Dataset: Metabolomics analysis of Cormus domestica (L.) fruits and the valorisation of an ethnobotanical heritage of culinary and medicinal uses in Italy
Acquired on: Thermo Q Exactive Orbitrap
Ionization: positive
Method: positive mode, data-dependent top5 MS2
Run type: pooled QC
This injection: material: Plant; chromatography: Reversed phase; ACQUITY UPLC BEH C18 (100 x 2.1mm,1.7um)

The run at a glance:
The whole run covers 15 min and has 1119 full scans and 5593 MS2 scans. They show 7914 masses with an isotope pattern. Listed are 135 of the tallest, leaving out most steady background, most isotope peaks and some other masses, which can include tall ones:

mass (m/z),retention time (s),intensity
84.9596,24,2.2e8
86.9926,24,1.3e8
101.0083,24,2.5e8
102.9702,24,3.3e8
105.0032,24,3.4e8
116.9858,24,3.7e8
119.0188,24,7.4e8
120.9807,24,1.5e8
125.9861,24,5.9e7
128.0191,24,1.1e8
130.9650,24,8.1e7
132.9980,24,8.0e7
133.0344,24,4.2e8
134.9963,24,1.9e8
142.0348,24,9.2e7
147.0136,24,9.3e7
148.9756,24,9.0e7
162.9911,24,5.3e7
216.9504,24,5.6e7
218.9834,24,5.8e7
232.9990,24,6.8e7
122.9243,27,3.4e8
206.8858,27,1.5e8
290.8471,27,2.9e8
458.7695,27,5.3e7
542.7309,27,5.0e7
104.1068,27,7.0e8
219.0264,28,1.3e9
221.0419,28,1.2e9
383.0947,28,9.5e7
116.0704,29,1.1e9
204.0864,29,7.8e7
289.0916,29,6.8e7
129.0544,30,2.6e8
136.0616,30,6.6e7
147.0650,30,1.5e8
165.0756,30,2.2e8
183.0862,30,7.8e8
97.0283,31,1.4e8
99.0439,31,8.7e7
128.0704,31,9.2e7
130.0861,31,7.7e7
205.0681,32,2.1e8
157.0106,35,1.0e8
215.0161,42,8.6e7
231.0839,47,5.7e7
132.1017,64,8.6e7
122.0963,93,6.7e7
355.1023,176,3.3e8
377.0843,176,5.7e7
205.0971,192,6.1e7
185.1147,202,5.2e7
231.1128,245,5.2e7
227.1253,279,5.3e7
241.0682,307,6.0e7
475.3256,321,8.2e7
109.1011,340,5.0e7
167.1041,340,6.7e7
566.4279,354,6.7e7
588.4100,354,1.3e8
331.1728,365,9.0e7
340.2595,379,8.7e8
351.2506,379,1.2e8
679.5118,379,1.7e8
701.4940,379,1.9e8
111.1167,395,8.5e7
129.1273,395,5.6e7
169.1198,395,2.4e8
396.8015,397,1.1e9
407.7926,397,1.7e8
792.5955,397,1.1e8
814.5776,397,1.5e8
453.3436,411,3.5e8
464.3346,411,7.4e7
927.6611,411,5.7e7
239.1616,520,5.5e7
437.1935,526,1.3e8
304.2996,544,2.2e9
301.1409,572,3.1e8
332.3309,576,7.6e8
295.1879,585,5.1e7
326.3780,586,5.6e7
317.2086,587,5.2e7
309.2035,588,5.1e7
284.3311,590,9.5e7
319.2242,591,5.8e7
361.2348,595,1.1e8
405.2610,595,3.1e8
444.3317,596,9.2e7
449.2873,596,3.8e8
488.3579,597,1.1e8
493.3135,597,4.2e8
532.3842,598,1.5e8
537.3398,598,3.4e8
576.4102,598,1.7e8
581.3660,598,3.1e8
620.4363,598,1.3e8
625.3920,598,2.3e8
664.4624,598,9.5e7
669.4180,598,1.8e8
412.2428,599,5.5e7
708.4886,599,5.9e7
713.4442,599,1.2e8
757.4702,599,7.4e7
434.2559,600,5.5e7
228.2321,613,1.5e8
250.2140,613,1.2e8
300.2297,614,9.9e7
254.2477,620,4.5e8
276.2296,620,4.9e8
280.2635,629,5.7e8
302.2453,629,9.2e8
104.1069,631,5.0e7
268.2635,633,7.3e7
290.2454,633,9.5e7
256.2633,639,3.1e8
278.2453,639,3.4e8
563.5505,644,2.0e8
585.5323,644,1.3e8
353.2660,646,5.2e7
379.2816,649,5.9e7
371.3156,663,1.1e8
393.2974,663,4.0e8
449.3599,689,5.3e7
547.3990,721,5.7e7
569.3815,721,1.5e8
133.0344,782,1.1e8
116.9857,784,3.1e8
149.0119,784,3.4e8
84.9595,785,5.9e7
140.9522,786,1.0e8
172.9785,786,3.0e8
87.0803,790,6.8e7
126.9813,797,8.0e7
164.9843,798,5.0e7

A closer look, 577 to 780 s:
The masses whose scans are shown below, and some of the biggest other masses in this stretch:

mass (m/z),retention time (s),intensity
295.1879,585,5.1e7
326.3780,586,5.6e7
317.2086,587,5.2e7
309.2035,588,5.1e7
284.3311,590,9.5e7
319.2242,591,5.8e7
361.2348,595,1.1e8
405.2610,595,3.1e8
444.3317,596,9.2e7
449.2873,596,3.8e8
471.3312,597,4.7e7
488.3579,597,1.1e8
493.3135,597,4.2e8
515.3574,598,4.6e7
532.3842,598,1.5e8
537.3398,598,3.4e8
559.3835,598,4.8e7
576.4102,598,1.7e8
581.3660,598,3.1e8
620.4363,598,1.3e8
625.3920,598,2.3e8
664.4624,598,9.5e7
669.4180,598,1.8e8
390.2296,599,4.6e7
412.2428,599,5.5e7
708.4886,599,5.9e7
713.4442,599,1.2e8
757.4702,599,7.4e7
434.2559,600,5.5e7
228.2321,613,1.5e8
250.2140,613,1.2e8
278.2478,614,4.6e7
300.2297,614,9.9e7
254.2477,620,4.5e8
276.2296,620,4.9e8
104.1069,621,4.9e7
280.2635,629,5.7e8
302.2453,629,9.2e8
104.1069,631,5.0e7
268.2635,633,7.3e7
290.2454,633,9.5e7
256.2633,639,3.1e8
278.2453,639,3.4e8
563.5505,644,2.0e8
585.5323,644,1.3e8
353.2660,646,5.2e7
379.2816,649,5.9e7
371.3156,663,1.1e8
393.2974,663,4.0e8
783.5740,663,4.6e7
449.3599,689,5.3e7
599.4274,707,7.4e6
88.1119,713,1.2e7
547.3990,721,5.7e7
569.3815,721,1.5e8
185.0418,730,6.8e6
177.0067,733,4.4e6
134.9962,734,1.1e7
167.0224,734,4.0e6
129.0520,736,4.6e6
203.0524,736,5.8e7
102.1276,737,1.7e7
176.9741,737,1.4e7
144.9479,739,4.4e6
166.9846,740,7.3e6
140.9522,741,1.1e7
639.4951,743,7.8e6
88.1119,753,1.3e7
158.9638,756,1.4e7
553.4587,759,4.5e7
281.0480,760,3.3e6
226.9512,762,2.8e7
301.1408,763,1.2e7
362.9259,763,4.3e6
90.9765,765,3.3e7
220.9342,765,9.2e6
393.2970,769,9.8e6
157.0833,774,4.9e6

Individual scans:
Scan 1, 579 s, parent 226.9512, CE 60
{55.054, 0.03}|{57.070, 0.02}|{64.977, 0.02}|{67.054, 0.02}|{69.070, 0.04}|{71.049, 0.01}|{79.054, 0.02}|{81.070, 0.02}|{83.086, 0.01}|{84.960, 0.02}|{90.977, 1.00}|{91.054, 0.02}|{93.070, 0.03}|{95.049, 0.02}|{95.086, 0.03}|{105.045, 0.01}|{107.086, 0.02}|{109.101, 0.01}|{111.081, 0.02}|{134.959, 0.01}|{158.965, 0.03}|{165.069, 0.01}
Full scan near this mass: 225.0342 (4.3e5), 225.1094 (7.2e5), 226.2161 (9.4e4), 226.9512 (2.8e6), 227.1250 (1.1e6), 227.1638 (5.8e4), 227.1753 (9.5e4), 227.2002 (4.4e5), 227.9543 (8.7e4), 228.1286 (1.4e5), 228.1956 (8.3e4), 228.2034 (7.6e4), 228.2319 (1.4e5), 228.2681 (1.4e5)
Likely salt cluster ion. (p = 0.97)

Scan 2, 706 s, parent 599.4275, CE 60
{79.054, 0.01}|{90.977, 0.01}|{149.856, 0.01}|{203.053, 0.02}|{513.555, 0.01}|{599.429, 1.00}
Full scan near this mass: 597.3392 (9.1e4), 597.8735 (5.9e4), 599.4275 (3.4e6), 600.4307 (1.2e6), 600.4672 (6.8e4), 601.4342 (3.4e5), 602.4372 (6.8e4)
[M+Na]+ of C35H60O6; a weak lead is Daucosterol, CCC(CCC(C)C1CCC2C3CC=C4CC(OC5OC(CO)C(O)C(O)C5O)CCC4(C)C3CCC12C)C(C)C or something close to it.

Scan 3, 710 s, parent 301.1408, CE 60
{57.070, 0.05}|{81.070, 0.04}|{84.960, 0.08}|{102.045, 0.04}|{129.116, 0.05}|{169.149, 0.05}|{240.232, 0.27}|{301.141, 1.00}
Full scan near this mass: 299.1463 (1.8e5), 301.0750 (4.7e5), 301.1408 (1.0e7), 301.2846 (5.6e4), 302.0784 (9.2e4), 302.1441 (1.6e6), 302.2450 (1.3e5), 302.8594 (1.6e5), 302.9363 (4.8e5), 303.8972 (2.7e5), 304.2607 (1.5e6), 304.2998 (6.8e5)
Low-mass fragments fit 81.070 C6H9+, 57.070 C4H9+. No formula scored well. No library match.

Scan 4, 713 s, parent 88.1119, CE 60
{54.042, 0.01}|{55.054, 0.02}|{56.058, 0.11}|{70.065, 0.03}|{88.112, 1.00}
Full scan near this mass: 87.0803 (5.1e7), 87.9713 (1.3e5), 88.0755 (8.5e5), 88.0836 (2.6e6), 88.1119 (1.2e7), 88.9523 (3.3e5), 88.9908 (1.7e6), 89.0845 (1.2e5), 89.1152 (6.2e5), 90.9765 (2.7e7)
Best ion formula, uncertain: C5H14N+.

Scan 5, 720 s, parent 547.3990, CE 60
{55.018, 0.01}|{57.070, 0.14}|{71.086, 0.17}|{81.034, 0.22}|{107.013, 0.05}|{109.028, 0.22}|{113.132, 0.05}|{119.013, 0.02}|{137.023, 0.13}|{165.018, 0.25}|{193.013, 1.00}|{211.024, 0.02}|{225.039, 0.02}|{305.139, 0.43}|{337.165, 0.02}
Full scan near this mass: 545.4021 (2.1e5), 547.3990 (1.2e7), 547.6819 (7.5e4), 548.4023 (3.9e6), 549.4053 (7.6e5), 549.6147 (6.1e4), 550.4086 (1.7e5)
Fragments: 305.139 C17H21O5+, 193.013 C9H5O5+, 165.018 C8H5O4+, 109.028 C6H5O2+. Likely formula C33H54O6 ([M+H]+, ion C33H55O6+). (p = 0.99). Likely class: Benzene and substituted derivatives.
Candidates for C33H54O6 [M+H]+, with the chance of each: Tris(2-ethylhexyl)trimellitate, CCCCC(CC)COC(=O)c1ccc(C(=O)OCC(CC)CCCC)c(C(=O)OCC(CC)CCCC)c1 (29%) | trioctyl benzene-1,2,4-tricarboxylate, CCCCCCCCOC(=O)c1ccc(C(=O)OCCCCCCCC)c(C(=O)OCCCCCCCC)c1 (29%) | tris(6-methylheptyl) benzene-1,2,4-tricarboxylate, CC(C)CCCCCOC(=O)c1ccc(C(=O)OCCCCCC(C)C)c(C(=O)OCCCCCC(C)C)c1 (9%) | tris(3-ethyl-2-methylpentyl) benzene-1,2,4-tricarboxylate, CCC(CC)C(C)COC(=O)c1ccc(C(=O)OCC(C)C(CC)CC)c(C(=O)OCC(C)C(CC)CC)c1 (3%) | other (30%)

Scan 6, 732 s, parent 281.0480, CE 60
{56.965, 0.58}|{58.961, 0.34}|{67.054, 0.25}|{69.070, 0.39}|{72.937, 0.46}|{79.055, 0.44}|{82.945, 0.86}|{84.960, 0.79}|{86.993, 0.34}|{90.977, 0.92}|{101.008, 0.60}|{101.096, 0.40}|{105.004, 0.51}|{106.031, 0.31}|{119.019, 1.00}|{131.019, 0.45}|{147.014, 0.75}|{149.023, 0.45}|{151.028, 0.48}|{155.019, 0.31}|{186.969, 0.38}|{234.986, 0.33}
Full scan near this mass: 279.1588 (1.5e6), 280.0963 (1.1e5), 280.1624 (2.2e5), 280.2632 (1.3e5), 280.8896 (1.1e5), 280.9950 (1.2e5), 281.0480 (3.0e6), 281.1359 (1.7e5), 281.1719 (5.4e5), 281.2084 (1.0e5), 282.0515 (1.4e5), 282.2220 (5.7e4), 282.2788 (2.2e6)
Low-mass fragments fit 79.055 C6H7+, 69.070 C5H9+, 67.054 C5H7+. No formula scored well. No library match.

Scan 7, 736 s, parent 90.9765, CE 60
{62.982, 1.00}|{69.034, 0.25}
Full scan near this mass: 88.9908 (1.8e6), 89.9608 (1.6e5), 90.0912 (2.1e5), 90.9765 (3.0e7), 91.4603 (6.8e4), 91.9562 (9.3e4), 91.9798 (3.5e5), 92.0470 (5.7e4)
Likely salt cluster ion. This scan alone may not settle the call. (p = 0.78)

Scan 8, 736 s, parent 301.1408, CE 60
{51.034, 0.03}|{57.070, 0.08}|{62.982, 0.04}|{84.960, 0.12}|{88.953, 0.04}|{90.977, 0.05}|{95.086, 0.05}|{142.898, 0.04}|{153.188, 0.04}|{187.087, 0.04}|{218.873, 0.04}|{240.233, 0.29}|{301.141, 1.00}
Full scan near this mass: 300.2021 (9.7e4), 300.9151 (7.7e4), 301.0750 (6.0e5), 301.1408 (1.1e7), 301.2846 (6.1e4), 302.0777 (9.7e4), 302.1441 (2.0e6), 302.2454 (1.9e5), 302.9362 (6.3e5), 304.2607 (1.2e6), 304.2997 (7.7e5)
Low-mass fragments fit 95.086 C7H11+, 57.070 C4H9+. No formula scored well. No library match.

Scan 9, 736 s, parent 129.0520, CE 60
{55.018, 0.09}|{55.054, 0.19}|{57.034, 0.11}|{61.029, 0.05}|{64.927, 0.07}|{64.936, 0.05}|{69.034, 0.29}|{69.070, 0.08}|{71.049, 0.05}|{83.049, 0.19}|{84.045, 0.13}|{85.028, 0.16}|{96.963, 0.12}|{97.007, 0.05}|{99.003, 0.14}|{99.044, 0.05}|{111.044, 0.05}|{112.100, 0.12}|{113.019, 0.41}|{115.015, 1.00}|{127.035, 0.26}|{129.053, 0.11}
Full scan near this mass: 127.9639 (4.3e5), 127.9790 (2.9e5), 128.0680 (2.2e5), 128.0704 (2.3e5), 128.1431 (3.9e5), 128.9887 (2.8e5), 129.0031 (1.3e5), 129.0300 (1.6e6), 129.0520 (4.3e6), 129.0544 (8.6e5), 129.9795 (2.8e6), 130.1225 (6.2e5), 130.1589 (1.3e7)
Best ion formula, uncertain: C4H10NaO3+. Some main peaks are unassigned, so the spectrum may be mixed.

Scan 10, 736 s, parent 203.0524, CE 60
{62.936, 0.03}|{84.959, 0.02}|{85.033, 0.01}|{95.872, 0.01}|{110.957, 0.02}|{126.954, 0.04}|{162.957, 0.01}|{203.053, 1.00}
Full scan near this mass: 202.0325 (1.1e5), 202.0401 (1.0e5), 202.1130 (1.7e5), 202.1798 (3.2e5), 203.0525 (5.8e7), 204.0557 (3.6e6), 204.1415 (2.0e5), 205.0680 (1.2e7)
Likely inorganic or metal-containing ion. This scan alone may not settle the call. (p = 0.78)

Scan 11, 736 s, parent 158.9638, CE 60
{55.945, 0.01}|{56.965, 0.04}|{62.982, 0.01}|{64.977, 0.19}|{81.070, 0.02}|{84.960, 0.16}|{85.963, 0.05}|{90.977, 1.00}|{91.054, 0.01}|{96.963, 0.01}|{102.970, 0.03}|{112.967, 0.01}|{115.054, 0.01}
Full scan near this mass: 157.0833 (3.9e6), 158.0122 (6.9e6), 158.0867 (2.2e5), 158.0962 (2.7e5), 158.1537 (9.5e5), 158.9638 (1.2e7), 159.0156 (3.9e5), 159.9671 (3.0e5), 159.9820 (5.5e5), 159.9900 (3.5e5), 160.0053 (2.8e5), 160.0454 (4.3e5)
Likely salt cluster ion. (p = 0.80)

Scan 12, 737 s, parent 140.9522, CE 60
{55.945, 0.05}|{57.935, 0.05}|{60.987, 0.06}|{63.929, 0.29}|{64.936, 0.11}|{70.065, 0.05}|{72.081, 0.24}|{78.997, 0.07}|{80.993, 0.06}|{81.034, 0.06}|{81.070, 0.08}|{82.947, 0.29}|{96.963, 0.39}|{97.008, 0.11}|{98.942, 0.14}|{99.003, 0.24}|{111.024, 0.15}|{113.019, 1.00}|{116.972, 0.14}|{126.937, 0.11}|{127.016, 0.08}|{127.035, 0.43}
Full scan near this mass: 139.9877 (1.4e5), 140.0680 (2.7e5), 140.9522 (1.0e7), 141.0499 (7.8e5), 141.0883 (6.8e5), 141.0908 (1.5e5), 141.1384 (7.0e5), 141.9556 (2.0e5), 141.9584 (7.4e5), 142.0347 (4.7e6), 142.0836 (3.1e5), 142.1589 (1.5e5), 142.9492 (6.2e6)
Precursor loses C2H2O to 98.942, CO2 to 96.963. No formula scored well. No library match.

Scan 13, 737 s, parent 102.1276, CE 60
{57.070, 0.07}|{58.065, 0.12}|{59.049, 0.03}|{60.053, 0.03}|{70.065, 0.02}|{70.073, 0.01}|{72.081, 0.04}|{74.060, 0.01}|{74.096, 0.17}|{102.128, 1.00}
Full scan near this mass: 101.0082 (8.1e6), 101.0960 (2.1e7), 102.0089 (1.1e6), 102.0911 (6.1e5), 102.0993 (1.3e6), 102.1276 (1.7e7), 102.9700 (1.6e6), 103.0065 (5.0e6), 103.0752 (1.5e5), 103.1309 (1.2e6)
Precursor loses C2H4 to 74.096, C2H7N to 57.070. Fragments: 74.096 C4H12N+, 58.065 C3H8N+. [M+H]+ of C6H15N; best candidate, uncertain: Triethylamine, CCN(CC)CC. (p = 0.62).
Candidates for C6H15N [M+H]+, with the chance of each: Triethylamine, CCN(CC)CC (62%) | other (38%)

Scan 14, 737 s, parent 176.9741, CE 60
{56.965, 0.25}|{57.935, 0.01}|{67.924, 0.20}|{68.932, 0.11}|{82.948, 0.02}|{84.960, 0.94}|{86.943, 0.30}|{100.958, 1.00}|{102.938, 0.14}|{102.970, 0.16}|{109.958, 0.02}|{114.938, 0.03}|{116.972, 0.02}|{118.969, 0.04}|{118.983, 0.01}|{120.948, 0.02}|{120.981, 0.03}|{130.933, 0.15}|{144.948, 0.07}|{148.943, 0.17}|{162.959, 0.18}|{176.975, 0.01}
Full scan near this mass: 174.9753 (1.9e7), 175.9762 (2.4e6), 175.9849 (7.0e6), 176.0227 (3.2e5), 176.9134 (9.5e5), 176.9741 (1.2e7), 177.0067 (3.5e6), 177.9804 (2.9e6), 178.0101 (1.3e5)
Likely inorganic or metal-containing ion. (p = 0.80)

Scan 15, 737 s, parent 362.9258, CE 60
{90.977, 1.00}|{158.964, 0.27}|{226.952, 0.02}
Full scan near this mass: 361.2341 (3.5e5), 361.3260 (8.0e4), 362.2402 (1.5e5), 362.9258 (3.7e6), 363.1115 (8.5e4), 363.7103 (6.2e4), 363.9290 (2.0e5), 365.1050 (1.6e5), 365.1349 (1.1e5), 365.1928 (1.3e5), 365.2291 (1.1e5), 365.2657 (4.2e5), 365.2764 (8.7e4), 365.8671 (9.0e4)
Likely salt cluster ion. (p = 0.94)

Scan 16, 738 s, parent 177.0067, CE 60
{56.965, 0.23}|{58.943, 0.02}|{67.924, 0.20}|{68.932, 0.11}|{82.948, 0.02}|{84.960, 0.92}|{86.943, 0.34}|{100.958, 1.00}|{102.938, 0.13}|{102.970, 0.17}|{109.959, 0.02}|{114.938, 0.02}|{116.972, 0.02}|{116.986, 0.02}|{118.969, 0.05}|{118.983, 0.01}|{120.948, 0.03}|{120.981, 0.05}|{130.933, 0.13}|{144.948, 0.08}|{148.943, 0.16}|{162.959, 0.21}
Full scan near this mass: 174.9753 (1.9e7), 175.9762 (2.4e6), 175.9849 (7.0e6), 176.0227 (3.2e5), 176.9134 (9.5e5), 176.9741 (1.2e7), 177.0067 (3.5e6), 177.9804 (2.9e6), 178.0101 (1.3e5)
Likely inorganic or metal-containing ion. (p = 0.80) The spectrum may be mixed.

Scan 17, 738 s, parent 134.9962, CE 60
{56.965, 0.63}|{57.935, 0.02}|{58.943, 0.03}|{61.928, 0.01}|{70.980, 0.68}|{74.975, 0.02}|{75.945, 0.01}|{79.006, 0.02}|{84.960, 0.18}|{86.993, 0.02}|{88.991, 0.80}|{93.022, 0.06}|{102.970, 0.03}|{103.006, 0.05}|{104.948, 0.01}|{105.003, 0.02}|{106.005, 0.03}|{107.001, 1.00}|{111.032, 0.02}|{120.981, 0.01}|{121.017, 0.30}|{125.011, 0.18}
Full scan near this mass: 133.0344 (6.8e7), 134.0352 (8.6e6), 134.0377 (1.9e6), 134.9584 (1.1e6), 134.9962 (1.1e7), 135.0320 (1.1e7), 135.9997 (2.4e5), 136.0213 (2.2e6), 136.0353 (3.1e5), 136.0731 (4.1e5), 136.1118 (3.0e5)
Reads as calcium adduct ion (CaC2H7O4+). (p = 0.93) The spectrum may be mixed.

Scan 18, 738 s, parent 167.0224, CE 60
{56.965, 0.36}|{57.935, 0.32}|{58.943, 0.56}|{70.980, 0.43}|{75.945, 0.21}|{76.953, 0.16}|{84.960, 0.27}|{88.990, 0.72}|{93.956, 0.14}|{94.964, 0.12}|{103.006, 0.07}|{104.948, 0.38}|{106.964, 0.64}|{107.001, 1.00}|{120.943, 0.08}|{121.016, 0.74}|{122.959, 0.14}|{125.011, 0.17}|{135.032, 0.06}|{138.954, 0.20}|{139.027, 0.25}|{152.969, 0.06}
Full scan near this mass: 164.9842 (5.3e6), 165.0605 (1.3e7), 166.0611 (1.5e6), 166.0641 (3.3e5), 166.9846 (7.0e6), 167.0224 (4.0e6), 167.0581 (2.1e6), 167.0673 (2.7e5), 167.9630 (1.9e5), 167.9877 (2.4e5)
Likely inorganic or metal-containing ion. (p = 0.80) The spectrum may be mixed.

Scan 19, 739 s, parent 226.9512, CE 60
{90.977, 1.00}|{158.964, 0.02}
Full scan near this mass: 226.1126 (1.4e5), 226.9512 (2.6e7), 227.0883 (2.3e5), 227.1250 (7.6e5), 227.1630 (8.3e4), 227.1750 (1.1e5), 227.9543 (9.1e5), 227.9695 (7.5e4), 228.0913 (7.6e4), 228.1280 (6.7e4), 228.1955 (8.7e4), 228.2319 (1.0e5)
Likely salt cluster ion. (p = 0.97)

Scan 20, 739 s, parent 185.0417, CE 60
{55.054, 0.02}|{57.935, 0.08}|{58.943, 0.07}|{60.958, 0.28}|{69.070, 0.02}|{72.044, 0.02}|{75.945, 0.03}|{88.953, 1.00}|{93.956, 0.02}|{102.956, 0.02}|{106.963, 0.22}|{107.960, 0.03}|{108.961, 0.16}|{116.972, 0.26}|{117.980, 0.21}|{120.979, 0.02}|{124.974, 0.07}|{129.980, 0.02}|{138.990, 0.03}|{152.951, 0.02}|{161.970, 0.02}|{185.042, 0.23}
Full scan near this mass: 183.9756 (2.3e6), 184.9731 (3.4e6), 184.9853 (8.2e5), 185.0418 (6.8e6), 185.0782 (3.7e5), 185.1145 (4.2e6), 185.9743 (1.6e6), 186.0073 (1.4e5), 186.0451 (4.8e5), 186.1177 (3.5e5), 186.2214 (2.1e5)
Likely inorganic or metal-containing ion. (p = 0.80) The spectrum may be mixed.

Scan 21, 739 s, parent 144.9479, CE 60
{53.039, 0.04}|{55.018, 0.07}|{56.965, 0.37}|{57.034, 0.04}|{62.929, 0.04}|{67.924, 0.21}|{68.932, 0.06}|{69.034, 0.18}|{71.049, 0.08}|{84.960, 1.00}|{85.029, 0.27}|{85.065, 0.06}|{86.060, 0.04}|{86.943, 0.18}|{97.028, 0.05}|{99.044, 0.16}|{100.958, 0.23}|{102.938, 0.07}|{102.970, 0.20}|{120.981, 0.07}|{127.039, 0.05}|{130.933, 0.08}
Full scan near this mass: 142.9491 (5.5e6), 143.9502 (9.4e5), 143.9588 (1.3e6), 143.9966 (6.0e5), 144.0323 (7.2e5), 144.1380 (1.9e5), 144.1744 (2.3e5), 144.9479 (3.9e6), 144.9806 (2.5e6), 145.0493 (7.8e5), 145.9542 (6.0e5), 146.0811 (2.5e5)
Likely inorganic or metal-containing ion. (p = 0.80)

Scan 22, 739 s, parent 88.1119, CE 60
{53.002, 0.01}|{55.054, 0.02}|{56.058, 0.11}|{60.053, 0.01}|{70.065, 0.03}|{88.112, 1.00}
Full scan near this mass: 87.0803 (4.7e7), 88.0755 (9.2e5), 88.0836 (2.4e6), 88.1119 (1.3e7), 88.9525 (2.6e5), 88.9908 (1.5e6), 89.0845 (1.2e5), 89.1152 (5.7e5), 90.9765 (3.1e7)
Best ion formula, uncertain: C5H14N+.

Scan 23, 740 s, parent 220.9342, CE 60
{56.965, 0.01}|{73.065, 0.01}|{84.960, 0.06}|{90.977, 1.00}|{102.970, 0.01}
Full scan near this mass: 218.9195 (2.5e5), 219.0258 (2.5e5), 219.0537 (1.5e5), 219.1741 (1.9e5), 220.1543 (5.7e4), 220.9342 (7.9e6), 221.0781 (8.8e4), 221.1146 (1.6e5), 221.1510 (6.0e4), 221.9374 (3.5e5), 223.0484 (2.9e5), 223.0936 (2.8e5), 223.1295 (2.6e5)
Likely inorganic or metal-containing ion. (p = 0.80)

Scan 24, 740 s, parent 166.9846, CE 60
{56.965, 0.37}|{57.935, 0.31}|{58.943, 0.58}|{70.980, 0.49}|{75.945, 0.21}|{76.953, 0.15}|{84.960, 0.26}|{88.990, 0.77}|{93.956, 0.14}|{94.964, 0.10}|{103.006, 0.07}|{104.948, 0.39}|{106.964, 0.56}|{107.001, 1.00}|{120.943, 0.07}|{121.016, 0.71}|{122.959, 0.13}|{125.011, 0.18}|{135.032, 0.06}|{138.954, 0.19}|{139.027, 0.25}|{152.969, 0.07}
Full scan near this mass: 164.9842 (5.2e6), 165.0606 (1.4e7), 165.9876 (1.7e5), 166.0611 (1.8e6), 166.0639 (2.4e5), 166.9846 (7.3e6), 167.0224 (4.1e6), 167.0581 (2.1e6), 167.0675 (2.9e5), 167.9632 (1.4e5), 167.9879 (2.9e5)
Likely inorganic or metal-containing ion. (p = 0.80) The spectrum may be mixed.

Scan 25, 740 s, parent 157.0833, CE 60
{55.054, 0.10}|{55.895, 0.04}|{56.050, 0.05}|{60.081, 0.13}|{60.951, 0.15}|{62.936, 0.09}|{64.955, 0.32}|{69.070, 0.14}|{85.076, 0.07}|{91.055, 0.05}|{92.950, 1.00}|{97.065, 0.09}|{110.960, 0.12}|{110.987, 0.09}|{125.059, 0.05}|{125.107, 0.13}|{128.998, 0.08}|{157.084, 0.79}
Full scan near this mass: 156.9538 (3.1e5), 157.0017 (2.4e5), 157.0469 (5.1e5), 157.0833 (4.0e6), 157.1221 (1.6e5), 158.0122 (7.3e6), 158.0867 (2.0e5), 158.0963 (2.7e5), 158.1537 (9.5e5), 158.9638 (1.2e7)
Low-mass fragments fit 85.076 C4H9N2+. No formula scored well. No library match.

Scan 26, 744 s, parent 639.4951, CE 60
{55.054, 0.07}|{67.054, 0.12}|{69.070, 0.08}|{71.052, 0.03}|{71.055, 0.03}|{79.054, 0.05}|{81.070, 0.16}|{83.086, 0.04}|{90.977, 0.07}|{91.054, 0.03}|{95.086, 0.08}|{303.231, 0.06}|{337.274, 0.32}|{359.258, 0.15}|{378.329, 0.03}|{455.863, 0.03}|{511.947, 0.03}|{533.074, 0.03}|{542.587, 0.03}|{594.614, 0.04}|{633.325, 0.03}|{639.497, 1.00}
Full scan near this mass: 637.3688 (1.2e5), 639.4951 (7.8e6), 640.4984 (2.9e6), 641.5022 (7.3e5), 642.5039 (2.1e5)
Low-mass fragments fit 95.086 C7H11+, 81.070 C6H9+, 69.070 C5H9+, 67.054 C5H7+, 55.054 C4H7+. Formula candidates: C39H68NaO5+ 0.11. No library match.

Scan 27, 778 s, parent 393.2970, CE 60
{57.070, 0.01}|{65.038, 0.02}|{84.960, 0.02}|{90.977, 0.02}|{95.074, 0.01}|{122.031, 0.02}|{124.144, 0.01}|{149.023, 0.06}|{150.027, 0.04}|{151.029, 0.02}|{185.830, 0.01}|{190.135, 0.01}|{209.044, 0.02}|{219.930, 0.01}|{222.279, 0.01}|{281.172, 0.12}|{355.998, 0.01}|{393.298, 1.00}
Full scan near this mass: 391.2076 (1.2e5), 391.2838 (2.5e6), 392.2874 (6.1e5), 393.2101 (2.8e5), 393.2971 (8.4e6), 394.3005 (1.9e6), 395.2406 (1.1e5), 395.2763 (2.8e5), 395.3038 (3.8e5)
Best ion formula, uncertain: C22H42NaO4+. The call may need more than this one scan.

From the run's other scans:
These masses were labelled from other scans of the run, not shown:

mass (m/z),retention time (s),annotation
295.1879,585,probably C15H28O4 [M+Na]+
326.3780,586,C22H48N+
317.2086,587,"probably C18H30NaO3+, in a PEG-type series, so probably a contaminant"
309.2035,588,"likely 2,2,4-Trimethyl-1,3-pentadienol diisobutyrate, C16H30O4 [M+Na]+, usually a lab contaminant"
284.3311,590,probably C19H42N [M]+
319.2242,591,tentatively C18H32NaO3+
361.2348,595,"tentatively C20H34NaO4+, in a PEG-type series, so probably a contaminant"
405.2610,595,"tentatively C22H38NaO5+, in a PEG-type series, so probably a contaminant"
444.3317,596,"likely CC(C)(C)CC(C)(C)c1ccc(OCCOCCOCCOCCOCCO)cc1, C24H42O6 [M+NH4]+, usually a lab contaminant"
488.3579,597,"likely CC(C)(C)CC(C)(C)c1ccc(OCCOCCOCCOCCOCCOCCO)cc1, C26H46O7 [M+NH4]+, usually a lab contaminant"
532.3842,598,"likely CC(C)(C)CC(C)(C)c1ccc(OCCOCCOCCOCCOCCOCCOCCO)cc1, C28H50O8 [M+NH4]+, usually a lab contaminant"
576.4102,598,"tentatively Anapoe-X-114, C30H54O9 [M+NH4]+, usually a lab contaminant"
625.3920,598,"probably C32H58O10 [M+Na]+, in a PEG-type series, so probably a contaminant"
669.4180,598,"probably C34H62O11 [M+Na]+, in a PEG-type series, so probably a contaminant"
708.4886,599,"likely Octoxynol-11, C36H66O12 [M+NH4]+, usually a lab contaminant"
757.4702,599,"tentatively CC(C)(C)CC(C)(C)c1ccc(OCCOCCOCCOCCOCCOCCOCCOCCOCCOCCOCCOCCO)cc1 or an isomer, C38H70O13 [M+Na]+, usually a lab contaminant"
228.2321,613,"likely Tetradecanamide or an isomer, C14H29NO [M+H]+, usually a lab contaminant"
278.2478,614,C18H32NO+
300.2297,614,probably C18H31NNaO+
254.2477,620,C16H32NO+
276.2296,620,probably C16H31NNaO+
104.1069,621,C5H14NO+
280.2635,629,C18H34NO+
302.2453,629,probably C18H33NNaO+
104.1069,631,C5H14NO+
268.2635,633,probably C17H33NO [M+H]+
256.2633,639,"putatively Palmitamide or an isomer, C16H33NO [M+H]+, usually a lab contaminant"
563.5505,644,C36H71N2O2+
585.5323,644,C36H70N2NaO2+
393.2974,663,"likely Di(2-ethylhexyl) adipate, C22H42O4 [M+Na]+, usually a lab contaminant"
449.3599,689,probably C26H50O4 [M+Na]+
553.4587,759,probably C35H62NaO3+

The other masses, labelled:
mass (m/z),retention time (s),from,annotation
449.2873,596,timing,"probably [M+Na]+ of the molecule that gives 444.3317 (likely CC(C)(C)CC(C)(C)c1ccc(OCCOCCOCCOCCOCCO)cc1), usually a lab contaminant"
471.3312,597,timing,"probably [M+H]+ of the molecule that gives 488.3579 (C26H46O7), usually a lab contaminant"
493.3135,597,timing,"probably [M+Na]+ of the molecule that gives 488.3579 (C26H46O7), usually a lab contaminant"
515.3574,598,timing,"probably [M+H]+ of the molecule that gives 532.3842 (C28H50O8), usually a lab contaminant"
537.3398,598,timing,"probably [M+Na]+ of the molecule that gives 532.3842 (C28H50O8), usually a lab contaminant"
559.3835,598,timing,"probably [M+H]+ of the molecule that gives 576.4102 (tentatively Anapoe-X-114), usually a lab contaminant"
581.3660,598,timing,"probably [M+Na]+ of the molecule that gives 576.4102 (tentatively Anapoe-X-114), usually a lab contaminant"
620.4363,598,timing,"probably [M+NH4]+ of the molecule that gives 625.3920 (C32H58O10), in a PEG-type series, so probably a contaminant"
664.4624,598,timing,"probably [M+NH4]+ of the molecule that gives 669.4180 (C34H62O11), in a PEG-type series, so probably a contaminant"
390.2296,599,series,"probably an ethoxylated polymer, one of a series 44.026 Da apart in neutral mass"
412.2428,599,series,"probably an ethoxylated polymer, one of a series 44.026 Da apart in neutral mass"
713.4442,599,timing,"probably [M+Na]+ of the molecule that gives 708.4886 (likely Octoxynol-11), usually a lab contaminant"
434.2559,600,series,"probably an ethoxylated polymer, one of a series 44.026 Da apart in neutral mass"
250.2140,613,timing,"probably [M+Na]+ of the molecule that gives 228.2321 (likely Tetradecanamide or an isomer), usually a lab contaminant"
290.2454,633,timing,probably [M+Na]+ of the molecule that gives 268.2635 (C17H33NO)
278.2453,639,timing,"probably [M+Na]+ of the molecule that gives 256.2633 (putatively Palmitamide or an isomer), usually a lab contaminant"
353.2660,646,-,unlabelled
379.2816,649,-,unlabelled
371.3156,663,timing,"probably [M+H]+ of the molecule that gives 393.2974 (likely Di(2-ethylhexyl) adipate), usually a lab contaminant"
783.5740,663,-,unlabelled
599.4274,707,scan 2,"tentatively Daucosterol or an isomer, C35H60O6 [M+Na]+"
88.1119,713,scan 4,tentatively C5H14N+
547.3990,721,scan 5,probably C33H54O6 [M+H]+
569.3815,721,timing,probably [M+Na]+ of the molecule that gives 547.3990 (C33H54O6)
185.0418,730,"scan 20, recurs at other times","probably an inorganic or metal-containing ion (perhaps background, or a peak's tail)"
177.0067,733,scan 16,probably an inorganic or metal-containing ion
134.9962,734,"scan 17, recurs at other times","probably a calcium adduct ion (perhaps background, or a peak's tail)"
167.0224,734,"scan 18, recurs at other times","probably an inorganic or metal-containing ion (perhaps background, or a peak's tail)"
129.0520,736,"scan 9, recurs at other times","tentatively C4H10NaO3+ (the spectrum may be mixed) (perhaps background, or a peak's tail)"
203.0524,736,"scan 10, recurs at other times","probably an inorganic or metal-containing ion (perhaps background, or a peak's tail)"
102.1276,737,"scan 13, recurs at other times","tentatively Triethylamine, C6H15N [M+H]+, usually a lab contaminant (perhaps background, or a peak's tail)"
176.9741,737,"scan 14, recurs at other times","probably an inorganic or metal-containing ion (perhaps background, or a peak's tail)"
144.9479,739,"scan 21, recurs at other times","probably an inorganic or metal-containing ion (perhaps background, or a peak's tail)"
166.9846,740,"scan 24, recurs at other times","probably an inorganic or metal-containing ion (perhaps background, or a peak's tail)"
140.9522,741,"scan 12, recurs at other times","unlabelled (perhaps background, or a peak's tail)"
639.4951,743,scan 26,unlabelled
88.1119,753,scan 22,tentatively C5H14N+
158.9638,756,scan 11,probably a salt cluster ion
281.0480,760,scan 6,unlabelled
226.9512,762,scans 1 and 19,probably a salt cluster ion
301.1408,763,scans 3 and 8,unlabelled
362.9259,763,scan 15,probably a salt cluster ion
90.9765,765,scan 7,probably a salt cluster ion
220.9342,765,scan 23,probably an inorganic or metal-containing ion
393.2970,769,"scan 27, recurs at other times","tentatively C22H42NaO4+ (perhaps background, or a peak's tail)"
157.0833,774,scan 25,unlabelled

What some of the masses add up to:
- At 596 s, 2 masses probably come from one molecule, likely CC(C)(C)CC(C)(C)c1ccc(OCCOCCOCCOCCOCCO)cc1 (C24H42O6), usually a lab contaminant: 444.3317 [M+NH4]+ and 449.2873 [M+Na]+.
- At 597 s, 3 masses probably come from one molecule, likely CC(C)(C)CC(C)(C)c1ccc(OCCOCCOCCOCCOCCOCCO)cc1 (C26H46O7), usually a lab contaminant: 488.3579 [M+NH4]+, 471.3312 [M+H]+ and 493.3135 [M+Na]+.
- At 598 s, 3 masses probably come from one molecule, likely CC(C)(C)CC(C)(C)c1ccc(OCCOCCOCCOCCOCCOCCOCCO)cc1 (C28H50O8), usually a lab contaminant: 532.3842 [M+NH4]+, 515.3574 [M+H]+ and 537.3398 [M+Na]+.
- At 598 s, 3 masses probably come from one molecule, tentatively Anapoe-X-114 (C30H54O9), usually a lab contaminant: 576.4102 [M+NH4]+, 559.3835 [M+H]+ and 581.3660 [M+Na]+.
- At 598 s, 2 masses probably come from one molecule, C32H58O10, in a PEG-type series, so probably a contaminant: 625.3920 [M+Na]+ and 620.4363 [M+NH4]+.
- At 598 s, 2 masses probably come from one molecule, C34H62O11, in a PEG-type series, so probably a contaminant: 669.4180 [M+Na]+ and 664.4624 [M+NH4]+.
- At 599 s, 2 masses probably come from one molecule, likely Octoxynol-11 (C36H66O12), usually a lab contaminant: 708.4886 [M+NH4]+ and 713.4442 [M+Na]+.
- At 613 s, 2 masses probably come from one molecule, likely Tetradecanamide or an isomer (C14H29NO), usually a lab contaminant: 228.2321 [M+H]+ and 250.2140 [M+Na]+.
- At 633 s, 2 masses probably come from one molecule, C17H33NO: 268.2635 [M+H]+ and 290.2454 [M+Na]+.
- At 639 s, 2 masses probably come from one molecule, putatively Palmitamide or an isomer (C16H33NO), usually a lab contaminant: 256.2633 [M+H]+ and 278.2453 [M+Na]+.
- At 663 s, 2 masses probably come from one molecule, likely Di(2-ethylhexyl) adipate (C22H42O4), usually a lab contaminant: 393.2974 [M+Na]+ and 371.3156 [M+H]+.
- At 721 s, 2 masses probably come from one molecule, C33H54O6: 547.3990 [M+H]+ and 569.3815 [M+Na]+.